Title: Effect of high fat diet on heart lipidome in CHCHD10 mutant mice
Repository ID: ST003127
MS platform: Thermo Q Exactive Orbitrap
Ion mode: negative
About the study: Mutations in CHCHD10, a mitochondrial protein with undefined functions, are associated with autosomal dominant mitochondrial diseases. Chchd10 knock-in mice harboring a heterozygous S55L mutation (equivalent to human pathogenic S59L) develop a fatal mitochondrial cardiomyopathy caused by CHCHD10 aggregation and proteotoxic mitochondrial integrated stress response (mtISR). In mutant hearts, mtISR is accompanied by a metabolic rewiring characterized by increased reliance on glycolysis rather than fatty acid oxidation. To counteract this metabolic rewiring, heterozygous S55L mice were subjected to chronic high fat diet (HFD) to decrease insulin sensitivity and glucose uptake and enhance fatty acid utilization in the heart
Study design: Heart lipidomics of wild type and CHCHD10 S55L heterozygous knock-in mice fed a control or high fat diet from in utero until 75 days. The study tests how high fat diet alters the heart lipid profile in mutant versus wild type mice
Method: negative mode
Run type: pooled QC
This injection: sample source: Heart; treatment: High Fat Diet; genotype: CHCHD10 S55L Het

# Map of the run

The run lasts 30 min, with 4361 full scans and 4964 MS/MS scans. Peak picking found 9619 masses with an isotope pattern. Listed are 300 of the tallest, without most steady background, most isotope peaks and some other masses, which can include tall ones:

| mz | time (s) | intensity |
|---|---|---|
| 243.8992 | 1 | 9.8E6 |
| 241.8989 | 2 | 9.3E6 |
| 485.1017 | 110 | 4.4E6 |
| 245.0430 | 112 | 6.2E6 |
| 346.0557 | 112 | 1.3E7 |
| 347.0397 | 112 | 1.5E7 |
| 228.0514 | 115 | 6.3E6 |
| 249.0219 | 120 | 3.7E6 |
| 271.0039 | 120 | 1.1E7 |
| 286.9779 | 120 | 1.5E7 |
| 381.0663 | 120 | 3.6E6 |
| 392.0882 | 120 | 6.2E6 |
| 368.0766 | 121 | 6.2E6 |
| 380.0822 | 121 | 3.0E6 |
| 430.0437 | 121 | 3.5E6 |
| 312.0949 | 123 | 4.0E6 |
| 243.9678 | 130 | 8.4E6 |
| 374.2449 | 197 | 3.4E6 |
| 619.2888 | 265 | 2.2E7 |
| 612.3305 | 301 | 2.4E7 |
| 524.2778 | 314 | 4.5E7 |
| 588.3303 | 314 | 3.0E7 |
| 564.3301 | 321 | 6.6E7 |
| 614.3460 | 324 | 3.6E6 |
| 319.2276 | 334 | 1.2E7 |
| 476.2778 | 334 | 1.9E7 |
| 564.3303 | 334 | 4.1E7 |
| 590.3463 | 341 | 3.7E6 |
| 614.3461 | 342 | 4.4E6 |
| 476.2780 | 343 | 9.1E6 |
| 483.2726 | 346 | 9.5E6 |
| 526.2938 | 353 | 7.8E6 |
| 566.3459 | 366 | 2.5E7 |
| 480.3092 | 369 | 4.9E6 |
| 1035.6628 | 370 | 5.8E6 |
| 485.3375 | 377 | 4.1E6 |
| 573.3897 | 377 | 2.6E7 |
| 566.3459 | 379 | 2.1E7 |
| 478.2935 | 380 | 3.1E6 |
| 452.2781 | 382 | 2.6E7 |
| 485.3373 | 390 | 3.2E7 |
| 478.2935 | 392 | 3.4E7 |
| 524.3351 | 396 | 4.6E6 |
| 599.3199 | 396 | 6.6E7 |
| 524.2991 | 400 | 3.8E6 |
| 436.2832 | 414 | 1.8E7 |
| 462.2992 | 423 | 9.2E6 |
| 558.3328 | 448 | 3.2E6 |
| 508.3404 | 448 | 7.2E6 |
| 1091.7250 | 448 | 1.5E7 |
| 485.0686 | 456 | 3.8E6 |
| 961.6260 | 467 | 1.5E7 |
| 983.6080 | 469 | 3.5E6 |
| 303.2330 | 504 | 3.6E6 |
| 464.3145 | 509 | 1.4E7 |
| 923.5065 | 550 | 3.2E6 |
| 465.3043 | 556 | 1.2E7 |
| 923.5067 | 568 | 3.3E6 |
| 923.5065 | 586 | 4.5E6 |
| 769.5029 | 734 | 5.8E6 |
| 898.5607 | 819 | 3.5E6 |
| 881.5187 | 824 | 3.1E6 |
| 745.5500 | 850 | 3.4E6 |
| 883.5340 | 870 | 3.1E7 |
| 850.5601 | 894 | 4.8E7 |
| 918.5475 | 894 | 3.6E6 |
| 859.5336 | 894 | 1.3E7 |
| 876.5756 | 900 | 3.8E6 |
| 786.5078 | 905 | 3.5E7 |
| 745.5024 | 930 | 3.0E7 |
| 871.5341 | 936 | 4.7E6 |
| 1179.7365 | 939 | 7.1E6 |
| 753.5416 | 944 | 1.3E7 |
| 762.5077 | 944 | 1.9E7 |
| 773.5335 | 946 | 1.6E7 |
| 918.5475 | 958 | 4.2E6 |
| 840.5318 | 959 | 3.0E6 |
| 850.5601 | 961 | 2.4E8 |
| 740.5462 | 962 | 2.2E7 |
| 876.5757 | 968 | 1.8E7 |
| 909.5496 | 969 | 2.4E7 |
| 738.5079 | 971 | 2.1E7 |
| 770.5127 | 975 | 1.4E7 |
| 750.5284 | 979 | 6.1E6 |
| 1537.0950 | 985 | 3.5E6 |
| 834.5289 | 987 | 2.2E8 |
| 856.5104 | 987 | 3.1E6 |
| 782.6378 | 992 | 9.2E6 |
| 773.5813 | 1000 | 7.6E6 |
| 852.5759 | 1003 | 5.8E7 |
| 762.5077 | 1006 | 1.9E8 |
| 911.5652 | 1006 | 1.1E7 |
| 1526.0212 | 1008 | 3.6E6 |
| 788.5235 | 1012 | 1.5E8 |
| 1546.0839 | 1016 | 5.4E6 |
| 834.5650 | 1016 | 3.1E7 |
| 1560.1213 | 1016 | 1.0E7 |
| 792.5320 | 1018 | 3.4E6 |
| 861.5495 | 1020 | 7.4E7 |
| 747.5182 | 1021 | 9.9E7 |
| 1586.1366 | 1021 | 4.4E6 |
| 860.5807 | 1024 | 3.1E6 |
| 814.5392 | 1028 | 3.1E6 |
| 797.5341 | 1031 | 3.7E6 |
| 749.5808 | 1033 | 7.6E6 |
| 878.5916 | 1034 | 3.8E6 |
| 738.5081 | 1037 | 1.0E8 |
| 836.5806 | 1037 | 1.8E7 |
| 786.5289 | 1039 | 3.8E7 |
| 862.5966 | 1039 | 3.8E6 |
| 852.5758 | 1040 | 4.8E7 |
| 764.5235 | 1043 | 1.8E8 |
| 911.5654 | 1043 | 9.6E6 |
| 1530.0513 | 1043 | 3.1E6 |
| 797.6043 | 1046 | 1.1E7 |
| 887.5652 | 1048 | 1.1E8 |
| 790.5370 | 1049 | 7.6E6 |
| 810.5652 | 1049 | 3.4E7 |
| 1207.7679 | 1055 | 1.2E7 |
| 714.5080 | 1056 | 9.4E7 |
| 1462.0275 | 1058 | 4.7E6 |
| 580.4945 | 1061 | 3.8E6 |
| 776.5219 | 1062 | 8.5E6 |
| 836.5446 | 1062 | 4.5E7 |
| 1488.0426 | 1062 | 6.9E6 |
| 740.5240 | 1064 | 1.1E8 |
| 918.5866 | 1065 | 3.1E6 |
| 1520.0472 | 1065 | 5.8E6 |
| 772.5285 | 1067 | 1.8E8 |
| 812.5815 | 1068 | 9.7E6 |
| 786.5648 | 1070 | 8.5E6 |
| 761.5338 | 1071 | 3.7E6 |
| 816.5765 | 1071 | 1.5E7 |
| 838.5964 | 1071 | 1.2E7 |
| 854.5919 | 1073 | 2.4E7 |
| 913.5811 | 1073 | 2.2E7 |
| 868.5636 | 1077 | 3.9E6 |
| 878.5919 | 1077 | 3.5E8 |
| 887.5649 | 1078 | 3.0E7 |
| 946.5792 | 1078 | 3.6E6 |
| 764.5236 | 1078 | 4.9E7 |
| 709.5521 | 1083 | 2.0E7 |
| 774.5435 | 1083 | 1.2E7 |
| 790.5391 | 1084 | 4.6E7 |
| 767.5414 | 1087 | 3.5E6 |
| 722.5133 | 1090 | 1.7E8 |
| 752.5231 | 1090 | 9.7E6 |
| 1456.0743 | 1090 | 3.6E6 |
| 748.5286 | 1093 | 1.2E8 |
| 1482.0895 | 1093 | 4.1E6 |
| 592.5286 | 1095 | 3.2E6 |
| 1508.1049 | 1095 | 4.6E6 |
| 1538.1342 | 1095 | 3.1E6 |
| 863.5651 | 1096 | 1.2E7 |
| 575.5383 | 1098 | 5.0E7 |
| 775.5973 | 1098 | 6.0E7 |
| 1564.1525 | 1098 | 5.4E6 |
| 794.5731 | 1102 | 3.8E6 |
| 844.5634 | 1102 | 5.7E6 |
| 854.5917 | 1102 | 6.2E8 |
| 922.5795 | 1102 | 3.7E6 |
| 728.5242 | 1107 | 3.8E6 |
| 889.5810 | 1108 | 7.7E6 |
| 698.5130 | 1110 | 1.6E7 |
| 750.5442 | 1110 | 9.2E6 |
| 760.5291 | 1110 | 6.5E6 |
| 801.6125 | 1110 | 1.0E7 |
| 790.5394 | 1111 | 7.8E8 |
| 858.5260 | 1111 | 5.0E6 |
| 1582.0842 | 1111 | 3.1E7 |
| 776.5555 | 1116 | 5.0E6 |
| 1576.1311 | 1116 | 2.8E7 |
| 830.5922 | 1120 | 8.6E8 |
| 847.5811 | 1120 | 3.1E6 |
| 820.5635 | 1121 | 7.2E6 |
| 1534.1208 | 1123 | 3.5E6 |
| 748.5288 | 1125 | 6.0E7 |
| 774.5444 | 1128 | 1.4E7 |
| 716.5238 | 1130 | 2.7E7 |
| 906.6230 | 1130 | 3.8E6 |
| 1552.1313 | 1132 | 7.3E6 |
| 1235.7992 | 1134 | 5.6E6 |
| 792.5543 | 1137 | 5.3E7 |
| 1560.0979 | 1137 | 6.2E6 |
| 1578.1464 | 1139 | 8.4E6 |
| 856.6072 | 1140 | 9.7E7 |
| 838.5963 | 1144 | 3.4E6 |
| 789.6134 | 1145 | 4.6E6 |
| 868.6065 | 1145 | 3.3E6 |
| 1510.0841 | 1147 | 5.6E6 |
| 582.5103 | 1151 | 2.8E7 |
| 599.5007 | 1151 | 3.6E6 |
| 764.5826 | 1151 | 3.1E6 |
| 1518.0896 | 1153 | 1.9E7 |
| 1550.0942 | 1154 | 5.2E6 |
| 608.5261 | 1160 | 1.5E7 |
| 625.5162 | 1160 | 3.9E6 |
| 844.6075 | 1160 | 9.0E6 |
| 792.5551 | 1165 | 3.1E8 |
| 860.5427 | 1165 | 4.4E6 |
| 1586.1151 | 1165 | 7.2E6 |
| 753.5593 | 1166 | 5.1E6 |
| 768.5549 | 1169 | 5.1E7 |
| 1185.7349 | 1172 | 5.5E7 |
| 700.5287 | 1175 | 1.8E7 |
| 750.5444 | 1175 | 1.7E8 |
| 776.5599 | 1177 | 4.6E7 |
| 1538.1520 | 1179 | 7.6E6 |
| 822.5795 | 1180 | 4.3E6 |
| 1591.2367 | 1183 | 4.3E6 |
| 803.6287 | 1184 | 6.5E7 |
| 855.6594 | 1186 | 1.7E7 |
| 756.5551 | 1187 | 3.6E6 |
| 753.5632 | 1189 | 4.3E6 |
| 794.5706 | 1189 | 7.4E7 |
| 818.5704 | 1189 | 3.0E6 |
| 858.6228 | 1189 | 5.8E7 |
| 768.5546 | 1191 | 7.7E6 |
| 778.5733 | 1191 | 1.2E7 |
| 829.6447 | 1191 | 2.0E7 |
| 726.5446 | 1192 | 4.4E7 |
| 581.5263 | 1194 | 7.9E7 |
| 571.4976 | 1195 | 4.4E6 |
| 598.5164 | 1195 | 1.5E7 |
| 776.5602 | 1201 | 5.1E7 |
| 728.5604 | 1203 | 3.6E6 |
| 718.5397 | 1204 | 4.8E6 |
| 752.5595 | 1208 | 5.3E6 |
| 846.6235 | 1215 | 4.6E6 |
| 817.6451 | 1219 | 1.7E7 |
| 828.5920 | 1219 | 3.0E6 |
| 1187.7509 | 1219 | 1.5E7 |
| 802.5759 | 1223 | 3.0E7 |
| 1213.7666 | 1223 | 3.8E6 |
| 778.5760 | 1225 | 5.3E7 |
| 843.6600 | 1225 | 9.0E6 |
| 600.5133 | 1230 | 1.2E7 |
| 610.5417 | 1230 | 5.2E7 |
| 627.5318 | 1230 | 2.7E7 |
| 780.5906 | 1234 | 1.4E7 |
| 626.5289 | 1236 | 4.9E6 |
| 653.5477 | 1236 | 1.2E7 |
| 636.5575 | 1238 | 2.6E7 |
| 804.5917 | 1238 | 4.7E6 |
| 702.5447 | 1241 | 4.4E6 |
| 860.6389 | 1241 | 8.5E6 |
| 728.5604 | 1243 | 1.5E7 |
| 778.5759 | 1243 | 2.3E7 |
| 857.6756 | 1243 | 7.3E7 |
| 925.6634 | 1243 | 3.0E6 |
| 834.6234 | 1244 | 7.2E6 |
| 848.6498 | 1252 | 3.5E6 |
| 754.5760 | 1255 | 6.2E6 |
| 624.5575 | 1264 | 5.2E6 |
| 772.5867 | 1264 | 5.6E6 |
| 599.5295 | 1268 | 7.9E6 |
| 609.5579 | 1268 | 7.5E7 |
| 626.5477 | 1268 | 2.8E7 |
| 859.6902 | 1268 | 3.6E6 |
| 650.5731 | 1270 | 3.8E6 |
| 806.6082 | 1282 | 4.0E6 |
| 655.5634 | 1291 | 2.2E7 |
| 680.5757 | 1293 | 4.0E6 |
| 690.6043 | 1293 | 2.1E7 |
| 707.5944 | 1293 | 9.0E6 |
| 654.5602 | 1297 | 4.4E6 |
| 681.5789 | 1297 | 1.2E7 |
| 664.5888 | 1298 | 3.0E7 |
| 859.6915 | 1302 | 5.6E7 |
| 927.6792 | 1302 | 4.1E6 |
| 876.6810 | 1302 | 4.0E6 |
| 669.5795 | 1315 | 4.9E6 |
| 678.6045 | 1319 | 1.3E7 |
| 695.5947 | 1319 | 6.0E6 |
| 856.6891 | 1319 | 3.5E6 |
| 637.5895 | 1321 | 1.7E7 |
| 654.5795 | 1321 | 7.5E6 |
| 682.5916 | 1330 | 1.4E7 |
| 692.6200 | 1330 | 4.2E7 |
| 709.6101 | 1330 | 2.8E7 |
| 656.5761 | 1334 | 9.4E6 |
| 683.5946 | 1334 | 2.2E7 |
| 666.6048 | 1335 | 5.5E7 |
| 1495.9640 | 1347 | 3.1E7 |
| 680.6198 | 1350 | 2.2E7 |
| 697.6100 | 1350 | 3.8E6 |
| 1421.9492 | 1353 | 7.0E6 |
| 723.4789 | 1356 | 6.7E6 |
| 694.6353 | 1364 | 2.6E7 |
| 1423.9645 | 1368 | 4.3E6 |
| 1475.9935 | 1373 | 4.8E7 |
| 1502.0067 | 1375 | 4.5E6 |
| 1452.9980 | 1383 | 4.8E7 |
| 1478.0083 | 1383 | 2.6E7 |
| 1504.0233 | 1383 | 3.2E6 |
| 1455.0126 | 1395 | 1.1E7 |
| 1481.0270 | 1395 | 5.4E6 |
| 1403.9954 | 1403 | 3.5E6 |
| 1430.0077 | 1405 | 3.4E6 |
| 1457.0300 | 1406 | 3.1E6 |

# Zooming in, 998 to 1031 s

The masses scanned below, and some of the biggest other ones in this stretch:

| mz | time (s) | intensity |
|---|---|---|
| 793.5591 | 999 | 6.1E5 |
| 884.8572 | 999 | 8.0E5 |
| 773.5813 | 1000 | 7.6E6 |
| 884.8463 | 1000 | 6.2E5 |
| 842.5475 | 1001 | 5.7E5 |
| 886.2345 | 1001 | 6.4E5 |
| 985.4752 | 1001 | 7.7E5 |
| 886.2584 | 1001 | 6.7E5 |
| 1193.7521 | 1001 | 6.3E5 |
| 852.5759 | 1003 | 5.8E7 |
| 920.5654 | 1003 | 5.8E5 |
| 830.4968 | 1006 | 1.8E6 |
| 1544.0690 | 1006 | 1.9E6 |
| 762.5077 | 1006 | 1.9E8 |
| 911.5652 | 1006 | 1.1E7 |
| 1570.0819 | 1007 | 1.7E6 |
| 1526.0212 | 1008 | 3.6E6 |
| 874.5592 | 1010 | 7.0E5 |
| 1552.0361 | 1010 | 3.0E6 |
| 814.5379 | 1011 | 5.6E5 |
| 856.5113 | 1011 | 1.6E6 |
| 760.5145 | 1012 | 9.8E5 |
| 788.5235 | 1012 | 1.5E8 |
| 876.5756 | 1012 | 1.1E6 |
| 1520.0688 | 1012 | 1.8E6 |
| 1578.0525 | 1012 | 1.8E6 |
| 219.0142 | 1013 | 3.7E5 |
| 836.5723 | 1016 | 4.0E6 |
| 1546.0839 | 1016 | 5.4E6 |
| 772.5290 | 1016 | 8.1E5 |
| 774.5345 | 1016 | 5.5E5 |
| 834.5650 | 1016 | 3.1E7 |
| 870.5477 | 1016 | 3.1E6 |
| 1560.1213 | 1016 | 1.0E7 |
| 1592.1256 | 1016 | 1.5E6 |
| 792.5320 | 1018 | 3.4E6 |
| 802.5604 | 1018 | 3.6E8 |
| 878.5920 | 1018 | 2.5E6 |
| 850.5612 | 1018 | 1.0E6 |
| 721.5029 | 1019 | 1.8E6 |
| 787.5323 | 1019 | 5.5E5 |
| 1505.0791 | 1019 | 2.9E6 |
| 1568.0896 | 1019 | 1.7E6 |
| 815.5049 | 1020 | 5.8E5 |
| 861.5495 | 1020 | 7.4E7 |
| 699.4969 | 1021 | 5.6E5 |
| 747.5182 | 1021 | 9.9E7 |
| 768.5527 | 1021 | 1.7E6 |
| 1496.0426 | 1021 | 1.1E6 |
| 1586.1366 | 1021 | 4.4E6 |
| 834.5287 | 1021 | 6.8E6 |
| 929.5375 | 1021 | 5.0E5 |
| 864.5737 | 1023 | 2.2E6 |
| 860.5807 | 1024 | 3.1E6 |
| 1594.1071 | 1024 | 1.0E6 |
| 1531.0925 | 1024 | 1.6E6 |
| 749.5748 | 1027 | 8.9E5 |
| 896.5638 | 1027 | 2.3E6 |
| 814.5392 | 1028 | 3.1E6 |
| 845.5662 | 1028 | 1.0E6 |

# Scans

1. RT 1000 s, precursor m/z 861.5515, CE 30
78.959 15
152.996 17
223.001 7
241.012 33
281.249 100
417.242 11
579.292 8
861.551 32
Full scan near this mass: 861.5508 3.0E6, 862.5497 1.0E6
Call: phosphatidylinositol; PI 18:1_18:1; C45H83O13P; [M-H]-.
Peaks:
  861.551 C45H82O13P- (precursor)
  417.242 C21H38O6P-
  281.249 C18H33O2-
  241.012 C6H10O8P-
  223.001 C6H8O7P-
  152.996 C3H6O5P-
  78.959 O3P-

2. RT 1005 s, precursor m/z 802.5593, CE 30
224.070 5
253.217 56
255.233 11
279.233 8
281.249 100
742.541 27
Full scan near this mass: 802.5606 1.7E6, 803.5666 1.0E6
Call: PC 16:1_18:1, C42H80NO8P, [M+HCOO]-; phosphatidylcholine by its class-specific fragments.
Peaks:
  742.541 C41H77NO8P- (loss of C2H4O2)
  281.249 C18H33O2-
  279.233 C18H31O2-
  255.233 C16H31O2-
  253.217 C16H29O2-
  224.070 C7H15NO5P-

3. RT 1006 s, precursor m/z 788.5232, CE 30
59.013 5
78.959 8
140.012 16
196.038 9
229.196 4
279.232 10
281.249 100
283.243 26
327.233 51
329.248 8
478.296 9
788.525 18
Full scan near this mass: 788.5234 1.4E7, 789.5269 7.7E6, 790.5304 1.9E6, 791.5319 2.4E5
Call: phosphatidylethanolamine; PE 18:1_22:6; C45H76NO8P; [M-H]-.
Peaks:
  788.525 C45H75NO8P- (precursor)
  478.296 C30H40NO4-
  329.248 C22H33O2-
  327.233 C22H31O2-
  283.243 C21H31-
  281.249 C18H33O2-
  279.232 C18H31O2-
  229.196 C17H25-
  196.038 C5H11NO5P-
  140.012 C2H7NO4P-
  78.959 O3P-
  59.013 C2H3O2-

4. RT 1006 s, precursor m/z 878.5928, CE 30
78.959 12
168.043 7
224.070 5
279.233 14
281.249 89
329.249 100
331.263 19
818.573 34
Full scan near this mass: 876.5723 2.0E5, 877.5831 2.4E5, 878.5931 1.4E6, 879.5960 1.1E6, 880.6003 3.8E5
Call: Fragments are those of a phosphatidylcholine. Mass fits PC 18:1_22:5, C48H84NO8P, as [M+HCOO]-.
Peaks:
  818.573 C47H81NO8P- (loss of C2H4O2)
  331.263 C22H35O2-
  329.249 C22H33O2-
  281.249 C18H33O2-
  279.233 C18H31O2-
  224.070 C7H15NO5P-
  168.043 C4H11NO4P-
  78.959 O3P-

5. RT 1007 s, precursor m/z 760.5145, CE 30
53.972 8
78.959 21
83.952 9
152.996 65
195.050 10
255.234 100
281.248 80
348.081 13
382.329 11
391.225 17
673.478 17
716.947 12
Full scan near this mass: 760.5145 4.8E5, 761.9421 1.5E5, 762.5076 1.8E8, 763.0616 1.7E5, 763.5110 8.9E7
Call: Lipid: PS 16:0_18:1 (C40H76NO10P, [M-H]-). Double-bond positions are not determined.
Peaks:
  391.225 C19H36O6P-
  281.248 C18H33O2-
  152.996 C3H6O5P-
  78.959 O3P-

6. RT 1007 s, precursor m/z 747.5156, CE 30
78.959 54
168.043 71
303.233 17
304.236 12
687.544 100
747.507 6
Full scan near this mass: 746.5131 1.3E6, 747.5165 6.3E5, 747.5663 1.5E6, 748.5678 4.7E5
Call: Tentative composition C40H76O10P-. A better scan would help confirm this. (p = 0.78) The spectrum may be mixed.
Peaks:
  303.233 C20H31O2-
  168.043 C8H8O4-•
  78.959 O3P-

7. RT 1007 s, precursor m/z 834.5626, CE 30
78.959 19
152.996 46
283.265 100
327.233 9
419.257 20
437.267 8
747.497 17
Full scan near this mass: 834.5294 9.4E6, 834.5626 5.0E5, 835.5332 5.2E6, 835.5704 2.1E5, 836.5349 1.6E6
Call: Likely formula C47H82NO9P ([M-H]-, ion C47H81NO9P-). (p = 0.95). Class: Glycerophospholipids.
Peaks:
  747.497 C43H72O8P- (loss of C4H9NO)
  437.267 C21H42O7P-
  419.257 C21H40O6P-
  327.233 C22H31O2-
  283.265 C18H35O2-
  152.996 C3H6O5P-
  78.959 O3P-
Chance of each structure for C47H82NO9P [M-H]-:
  CCCCCC=CCC=CCC=CCC=CCC=CCCC(=O)OC(COC(=O)CCCCCCCCCCCCCCCCC)COP(=O)(O)OCC(N)C(C)=O, p=0.48
  other, p=0.52

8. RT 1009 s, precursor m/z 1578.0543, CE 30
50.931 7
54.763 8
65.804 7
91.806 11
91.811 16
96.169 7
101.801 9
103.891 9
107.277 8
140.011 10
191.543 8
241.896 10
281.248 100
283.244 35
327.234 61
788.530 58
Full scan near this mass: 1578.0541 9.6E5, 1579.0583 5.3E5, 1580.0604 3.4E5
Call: Comes out with scan 3, and together they fit one molecule, C45H76NO8P, as [M-H]- there and [2M-H]- here. [2M-H]- of PE 40:7, C45H76NO8P. This ion alone may not settle the call. (p = 0.93).
Peaks:
  281.248 C18H33O2-
  140.011 C2H7NO4P-

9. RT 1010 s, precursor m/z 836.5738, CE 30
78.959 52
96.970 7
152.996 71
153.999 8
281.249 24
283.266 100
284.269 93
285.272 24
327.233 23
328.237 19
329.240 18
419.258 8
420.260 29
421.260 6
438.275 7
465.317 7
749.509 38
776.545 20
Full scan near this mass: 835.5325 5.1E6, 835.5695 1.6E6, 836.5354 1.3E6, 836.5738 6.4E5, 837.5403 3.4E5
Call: Tentative composition C47H81NO9P-. The selected precursor is its M+2 isotope peak. The spectrum may be mixed.

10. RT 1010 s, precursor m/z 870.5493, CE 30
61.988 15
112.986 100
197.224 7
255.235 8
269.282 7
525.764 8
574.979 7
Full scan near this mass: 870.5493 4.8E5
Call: Elutes with scan 2, and together they fit one molecule, C42H80NO8P, as [M+HCOO]- there and [M+HCOO+HCOONa]- here. The ion is then C44H82NNaO12P-.
Peaks:
  112.986 C2H2NaO4-

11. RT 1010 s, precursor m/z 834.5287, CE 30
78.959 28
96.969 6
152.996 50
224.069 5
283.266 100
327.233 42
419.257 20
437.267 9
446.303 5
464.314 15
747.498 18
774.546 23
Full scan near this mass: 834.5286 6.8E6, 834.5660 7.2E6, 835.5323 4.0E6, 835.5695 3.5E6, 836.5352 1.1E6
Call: The ion is C46H77NO10P-. (p = 0.94) Class: Glycerophospholipids. The spectrum may be mixed.
Peaks:
  747.498 C43H72O8P- (loss of C3H5NO2)
  464.314 C23H47NO6P-
  446.303 C23H45NO5P-
  437.267 C21H42O7P-
  419.257 C21H40O6P-
  327.233 C22H31O2-
  224.069 C7H15NO5P-
  152.996 C3H6O5P-
  96.969 H2O4P-
  78.959 O3P-

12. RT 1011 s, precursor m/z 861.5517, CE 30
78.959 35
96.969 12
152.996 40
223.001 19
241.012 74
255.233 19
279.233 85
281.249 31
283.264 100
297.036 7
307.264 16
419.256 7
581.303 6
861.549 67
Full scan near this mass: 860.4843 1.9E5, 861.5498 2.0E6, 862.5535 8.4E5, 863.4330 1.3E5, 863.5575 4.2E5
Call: [M-H]- of PI 36:2, C45H83O13P (rule-based lipid annotation).
Peaks:
  861.549 C45H82O13P- (precursor)
  419.256 C21H40O6P-
  307.264 C20H35O2-
  283.264 C18H35O2-
  281.249 C18H33O2-
  279.233 C18H31O2-
  255.233 C16H31O2-
  241.012 C6H10O8P-
  223.001 C6H8O7P-
  152.996 C3H6O5P-
  96.969 H2O4P-
  78.959 O3P-

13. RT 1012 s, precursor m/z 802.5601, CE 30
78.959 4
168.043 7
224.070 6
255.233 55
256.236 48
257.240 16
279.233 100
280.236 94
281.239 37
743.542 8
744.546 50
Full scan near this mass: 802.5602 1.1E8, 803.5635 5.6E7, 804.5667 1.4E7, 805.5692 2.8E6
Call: Tentatively the lipid PC 34:2 (C42H80NO8P, [M+HCOO]-).

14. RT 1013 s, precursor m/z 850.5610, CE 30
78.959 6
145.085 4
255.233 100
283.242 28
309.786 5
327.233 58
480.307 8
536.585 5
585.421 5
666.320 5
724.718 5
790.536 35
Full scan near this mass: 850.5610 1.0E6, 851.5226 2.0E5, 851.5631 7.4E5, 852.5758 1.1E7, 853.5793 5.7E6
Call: Level 3: PC 16:0_22:6 | C46H80NO8P | [M+HCOO]-. Double-bond positions are not determined.
Peaks:
  327.233 C22H31O2-
  283.242 C21H31-
  255.233 C16H31O2-
  78.959 O3P-

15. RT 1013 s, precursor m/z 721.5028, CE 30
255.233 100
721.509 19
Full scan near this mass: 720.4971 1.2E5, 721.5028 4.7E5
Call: Lipid: PG 16:0_16:0 (C38H75O10P, [M-H]-).
Peaks:
  721.509 C38H74O10P- (precursor)
  255.233 C16H31O2-

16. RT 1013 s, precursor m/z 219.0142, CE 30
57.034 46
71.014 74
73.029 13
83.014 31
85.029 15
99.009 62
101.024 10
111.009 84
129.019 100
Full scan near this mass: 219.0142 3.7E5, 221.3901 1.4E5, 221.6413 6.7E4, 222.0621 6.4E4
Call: The ion is C7H7O8-. (p = 0.99).
Peaks:
  129.019 C5H5O4- (loss of C2H2O4)
  111.009 C5H3O3- (loss of C2H4O5)
  101.024 C4H5O3- (loss of C3H2O5)
  99.009 C4H3O3- (loss of C3H4O5)
  85.029 C4H5O2- (loss of C3H2O6)
  83.014 C4H3O2- (loss of C3H4O6)
  73.029 C3H5O2- (loss of C4H2O6)
  71.014 C3H3O2- (loss of C4H4O6)
  57.034 C3H5O- (loss of C4H2O7)

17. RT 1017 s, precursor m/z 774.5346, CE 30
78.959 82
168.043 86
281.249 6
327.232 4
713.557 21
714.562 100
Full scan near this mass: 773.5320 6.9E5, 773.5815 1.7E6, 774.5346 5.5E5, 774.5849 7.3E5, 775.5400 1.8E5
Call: Tentative composition C45H75NO7P-. The selected precursor is its M+2 isotope peak. (p = 0.66) The spectrum may be mixed.

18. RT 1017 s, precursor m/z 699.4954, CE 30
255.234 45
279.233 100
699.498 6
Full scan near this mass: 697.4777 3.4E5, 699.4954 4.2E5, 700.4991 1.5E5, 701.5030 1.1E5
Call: [M-H]- of C39H73O8P; probably 1-palmitoyl-2-linoleoyl-glycero-3-phosphoethanol, CCCCCC=CCC=CCCCCCCCC(=O)OC(COC(=O)CCCCCCCCCCCCCCC)COP(=O)(O)OCC or a near isomer. (p = 0.81).
Peaks:
  699.498 C39H72O8P- (precursor)
  279.233 C18H31O2-
  255.234 C16H31O2-
Chance of each structure for C39H73O8P [M-H]-:
  1-palmitoyl-2-linoleoyl-glycero-3-phosphoethanol, CCCCCC=CCC=CCCCCCCCC(=O)OC(COC(=O)CCCCCCCCCCCCCCC)COP(=O)(O)OCC, p=0.22
  CCCCCC=CCC=CCCCCCCCC(=O)OCC(COP(=O)(O)OCC)OC(=O)CCCCCCCCCCCCCCC, p=0.14
  CCCCCC=CCC=CCCCCCCCC(=O)OC(COC(=O)CCCCCCCCCCCCCCCC)COP(=O)(O)OC, p=0.04
  other, p=0.60

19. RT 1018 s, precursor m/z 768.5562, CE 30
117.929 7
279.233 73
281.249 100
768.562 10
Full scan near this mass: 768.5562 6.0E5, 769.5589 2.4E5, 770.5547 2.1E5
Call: Likely formula C43H80NO8P ([M-H]-, ion C43H79NO8P-). (p = 0.82). Class: Glycerophospholipids.
Peaks:
  768.562 C43H79NO8P- (precursor)
  281.249 C18H33O2-
  279.233 C18H31O2-
Chance of each structure for C43H80NO8P [M-H]-:
  PE-NMe2(18:2(9Z,12Z)/18:1(11Z)), CCCCCC=CCC=CCCCCCCCC(=O)OCC(COP(=O)(O)OCCN(C)C)OC(=O)CCCCCCCCCC=CCCCCCC, p=0.22
  PE-NMe2(18:2(9Z,12Z)/18:1(9Z)), CCCCCC=CCC=CCCCCCCCC(=O)OCC(COP(=O)(O)OCCN(C)C)OC(=O)CCCCCCCC=CCCCCCCCC, p=0.09
  PE-NMe2(18:1(11Z)/18:2(9Z,12Z)), CCCCCC=CCC=CCCCCCCCC(=O)OC(COC(=O)CCCCCCCCCC=CCCCCCC)COP(=O)(O)OCCN(C)C, p=0.07
  CCCCCC=CCC=CCCCCCCCC(=O)OC(COC=CCCCCCCCCCCCC)COP(=O)(O)OCCNC(=O)CCCCC, p=0.07
  other, p=0.55

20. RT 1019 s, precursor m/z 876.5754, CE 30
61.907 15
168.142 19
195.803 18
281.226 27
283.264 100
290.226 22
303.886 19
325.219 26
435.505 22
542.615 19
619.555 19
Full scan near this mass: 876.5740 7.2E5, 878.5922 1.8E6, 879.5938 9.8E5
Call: Tentative composition C49H83NO10P-.

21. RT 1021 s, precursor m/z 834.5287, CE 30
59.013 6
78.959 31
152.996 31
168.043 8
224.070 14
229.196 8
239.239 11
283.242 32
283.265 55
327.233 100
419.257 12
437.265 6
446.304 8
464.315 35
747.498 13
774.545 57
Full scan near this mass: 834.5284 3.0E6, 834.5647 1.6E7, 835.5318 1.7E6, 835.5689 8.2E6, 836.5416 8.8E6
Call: The ion is C46H77NO10P-. (p = 0.95).
Peaks:
  747.498 C43H72O8P- (loss of C3H5NO2)
  464.315 C23H47NO6P-
  446.304 C23H45NO5P-
  419.257 C21H40O6P-
  327.233 C22H31O2-
  283.265 C18H35O2-
  283.242 C21H31-
  229.196 C17H25-
  224.070 C7H15NO5P-
  168.043 C4H11NO4P-
  152.996 C3H6O5P-
  78.959 O3P-
  59.013 C2H3O2-

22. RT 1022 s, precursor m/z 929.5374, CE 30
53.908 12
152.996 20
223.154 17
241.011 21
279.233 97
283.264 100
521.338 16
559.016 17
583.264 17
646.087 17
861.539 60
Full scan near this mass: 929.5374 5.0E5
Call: This mass peaks at the same time as that of scan 1, and together they fit one molecule, C45H83O13P, as [M-H]- there and [M-H+HCOONa]- here. Probably PI 36:2, C45H83O13P, as [M-H+HCOONa]-. This ion alone may not settle the call. (p = 0.87).
Peaks:
  583.264 C27H45NaO10P-
  521.338 C28H51NaO5P-
  283.264 C18H35O2-
  279.233 C18H31O2-
  223.154 C10H23O5-

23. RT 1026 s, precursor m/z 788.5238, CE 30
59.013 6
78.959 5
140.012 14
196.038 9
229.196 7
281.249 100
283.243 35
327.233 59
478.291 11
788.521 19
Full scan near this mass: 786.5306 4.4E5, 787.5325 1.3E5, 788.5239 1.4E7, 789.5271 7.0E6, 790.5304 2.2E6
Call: [M-H]- of PE 18:1_22:6, C45H76NO8P (rule-based lipid annotation). Chain lengths come from the fragments; sn-positions and double-bond positions are open.
Peaks:
  788.521 C45H75NO8P- (precursor)
  327.233 C22H31O2-
  283.243 C21H31-
  281.249 C18H33O2-
  229.196 C17H25-
  196.038 C5H11NO5P-
  140.012 C2H7NO4P-
  78.959 O3P-
  59.013 C2H3O2-

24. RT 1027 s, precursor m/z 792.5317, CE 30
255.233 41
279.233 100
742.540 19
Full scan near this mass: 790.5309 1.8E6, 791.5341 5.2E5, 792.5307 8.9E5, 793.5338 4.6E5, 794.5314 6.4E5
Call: This mass peaks at the same time as that of scan 2, and the two masses fit one molecule, C42H80NO8P, as [M+HCOO]- there and [M+Cl]- here. Tentatively the lipid PC 34:2 (C42H80NO8P, [M+Cl]-). (p = 0.52).
Peaks:
  279.233 C18H31O2-
  255.233 C16H31O2-

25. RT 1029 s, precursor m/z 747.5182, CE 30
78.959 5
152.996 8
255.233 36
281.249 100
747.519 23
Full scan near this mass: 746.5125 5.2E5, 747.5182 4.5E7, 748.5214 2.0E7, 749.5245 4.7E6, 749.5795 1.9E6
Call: phosphatidylglycerol (or its isomer BMP); PG 16:0_18:1; C40H77O10P; [M-H]-.
Peaks:
  747.519 C40H76O10P- (precursor)
  281.249 C18H33O2-
  255.233 C16H31O2-
  152.996 C3H6O5P-
  78.959 O3P-

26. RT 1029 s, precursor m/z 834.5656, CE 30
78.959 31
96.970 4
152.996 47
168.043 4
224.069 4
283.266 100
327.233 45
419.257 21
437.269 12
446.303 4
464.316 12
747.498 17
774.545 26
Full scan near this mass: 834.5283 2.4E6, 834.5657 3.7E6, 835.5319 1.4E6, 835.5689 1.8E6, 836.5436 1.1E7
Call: The ion is C47H81NO9P-. (p = 0.95). Class: Glycerophospholipids.
Peaks:
  774.545 C45H77NO7P- (loss of C2H4O2)
  747.498 C43H72O8P- (loss of C4H9NO)
  446.303 C23H45NO5P-
  437.269 C28H37O4-
  419.257 C21H40O6P-
  327.233 C22H31O2-
  224.069 C7H15NO5P-
  168.043 C4H11NO4P-
  152.996 C3H6O5P-
  96.970 H2O4P-
  78.959 O3P-

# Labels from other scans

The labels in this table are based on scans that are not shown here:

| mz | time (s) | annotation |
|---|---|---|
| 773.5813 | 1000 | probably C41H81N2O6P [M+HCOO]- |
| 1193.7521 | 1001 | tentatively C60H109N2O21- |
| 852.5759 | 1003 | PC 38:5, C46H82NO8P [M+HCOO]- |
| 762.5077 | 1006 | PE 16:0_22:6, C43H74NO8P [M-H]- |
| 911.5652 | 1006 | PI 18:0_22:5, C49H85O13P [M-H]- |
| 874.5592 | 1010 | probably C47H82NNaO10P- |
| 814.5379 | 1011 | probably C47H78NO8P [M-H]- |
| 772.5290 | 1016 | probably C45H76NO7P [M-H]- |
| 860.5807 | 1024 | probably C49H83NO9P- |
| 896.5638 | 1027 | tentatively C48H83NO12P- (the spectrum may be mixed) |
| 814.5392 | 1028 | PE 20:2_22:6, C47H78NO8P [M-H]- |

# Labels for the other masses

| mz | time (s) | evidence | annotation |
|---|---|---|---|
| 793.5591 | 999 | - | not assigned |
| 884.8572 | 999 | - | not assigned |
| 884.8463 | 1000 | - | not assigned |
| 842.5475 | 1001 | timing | probably [M+Cl]- of the molecule that gives 852.5759 (PC 38:5) |
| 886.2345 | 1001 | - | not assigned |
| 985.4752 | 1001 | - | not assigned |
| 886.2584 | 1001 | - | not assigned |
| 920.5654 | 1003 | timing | probably [M+HCOO+HCOONa]- of the molecule that gives 852.5759 (PC 38:5) |
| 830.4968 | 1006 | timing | probably [M-H+HCOONa]- of the molecule that gives 762.5077 (PE 16:0_22:6) |
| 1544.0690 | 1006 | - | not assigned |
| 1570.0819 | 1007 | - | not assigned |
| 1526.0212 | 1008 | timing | probably [2M-H]- of the molecule that gives 762.5077 (PE 16:0_22:6) |
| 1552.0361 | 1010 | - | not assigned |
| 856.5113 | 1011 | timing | probably [M-H+HCOONa]- of the molecule that gives 788.5235 (PE 18:1_22:6) |
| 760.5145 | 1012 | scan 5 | PS 16:0_18:1, C40H76NO10P [M-H]- |
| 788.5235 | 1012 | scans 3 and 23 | PE 18:1_22:6, C45H76NO8P [M-H]- |
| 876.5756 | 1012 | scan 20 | tentatively C49H83NO10P- |
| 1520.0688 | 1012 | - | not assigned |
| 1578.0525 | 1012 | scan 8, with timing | probably [2M-H]- of the molecule that gives 788.5235 (PE 18:1_22:6) |
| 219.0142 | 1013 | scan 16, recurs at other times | C7H7O8- (perhaps background, or a peak's tail) |
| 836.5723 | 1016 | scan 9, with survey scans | probably an isotope peak of 834.5650 |
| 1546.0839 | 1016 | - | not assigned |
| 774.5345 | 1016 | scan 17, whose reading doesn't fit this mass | not assigned |
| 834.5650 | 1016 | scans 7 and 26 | probably C47H82NO9P [M-H]- |
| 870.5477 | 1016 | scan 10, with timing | probably [M+HCOO+HCOONa]- of the molecule that gives 802.5604 (PC 16:1_18:1) |
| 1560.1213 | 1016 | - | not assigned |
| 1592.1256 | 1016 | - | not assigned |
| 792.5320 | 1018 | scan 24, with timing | probably [M+Cl]- of the molecule that gives 802.5604 (PC 16:1_18:1) |
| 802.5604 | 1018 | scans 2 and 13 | PC 16:1_18:1, C42H80NO8P [M+HCOO]- |
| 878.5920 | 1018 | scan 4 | PC 18:1_22:5, C48H84NO8P [M+HCOO]- |
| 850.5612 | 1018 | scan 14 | PC 16:0_22:6, C46H80NO8P [M+HCOO]- |
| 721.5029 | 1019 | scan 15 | PG 16:0_16:0 or its isomer BMP, C38H75O10P [M-H]- |
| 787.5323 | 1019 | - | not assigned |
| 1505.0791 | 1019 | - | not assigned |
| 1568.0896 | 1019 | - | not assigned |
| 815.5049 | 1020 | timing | probably [M-H+HCOONa]- of the molecule that gives 747.5182 (PG 16:0_18:1 or its isomer BMP) |
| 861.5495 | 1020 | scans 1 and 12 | PI 18:1_18:1, C45H83O13P [M-H]- |
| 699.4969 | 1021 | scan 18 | likely 1-palmitoyl-2-linoleoyl-glycero-3-phosphoethanol or an isomer, C39H73O8P [M-H]- |
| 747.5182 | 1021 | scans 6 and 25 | PG 16:0_18:1 or its isomer BMP, C40H77O10P [M-H]- |
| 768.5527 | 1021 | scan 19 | probably C43H80NO8P [M-H]- |
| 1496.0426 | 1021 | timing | probably [2M-H]- of the molecule that gives 747.5182 (PG 16:0_18:1 or its isomer BMP) |
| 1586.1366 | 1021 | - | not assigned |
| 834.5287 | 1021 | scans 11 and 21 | C46H77NO10P- (the spectrum may be mixed) |
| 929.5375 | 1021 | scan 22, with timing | probably [M-H+HCOONa]- of the molecule that gives 861.5495 (PI 18:1_18:1) |
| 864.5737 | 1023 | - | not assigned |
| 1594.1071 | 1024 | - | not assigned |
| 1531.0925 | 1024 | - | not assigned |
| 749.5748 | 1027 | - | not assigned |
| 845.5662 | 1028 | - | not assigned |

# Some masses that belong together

- At 1003 s, 3 masses probably come from one molecule, PC 38:5 (C46H82NO8P): 852.5759 [M+HCOO]-, 842.5475 [M+Cl]- and 920.5654 [M+HCOO+HCOONa]-.
- At 1006 s, 3 masses probably come from one molecule, PE 16:0_22:6 (C43H74NO8P): 762.5077 [M-H]-, 830.4968 [M-H+HCOONa]- and 1526.0212 [2M-H]-.
- At 1012 s, 3 masses probably come from one molecule, PE 18:1_22:6 (C45H76NO8P): 788.5235 [M-H]-, 856.5113 [M-H+HCOONa]- and 1578.0525 [2M-H]-.
- At 1018 s, 3 masses probably come from one molecule, PC 16:1_18:1 (C42H80NO8P): 802.5604 [M+HCOO]-, 792.5320 [M+Cl]- and 870.5477 [M+HCOO+HCOONa]-.
- At 1020 s, 2 masses probably come from one molecule, PI 18:1_18:1 (C45H83O13P): 861.5495 [M-H]- and 929.5375 [M-H+HCOONa]-.
- At 1021 s, 3 masses probably come from one molecule, PG 16:0_18:1 or its isomer BMP (C40H77O10P): 747.5182 [M-H]-, 815.5049 [M-H+HCOONa]- and 1496.0426 [2M-H]-.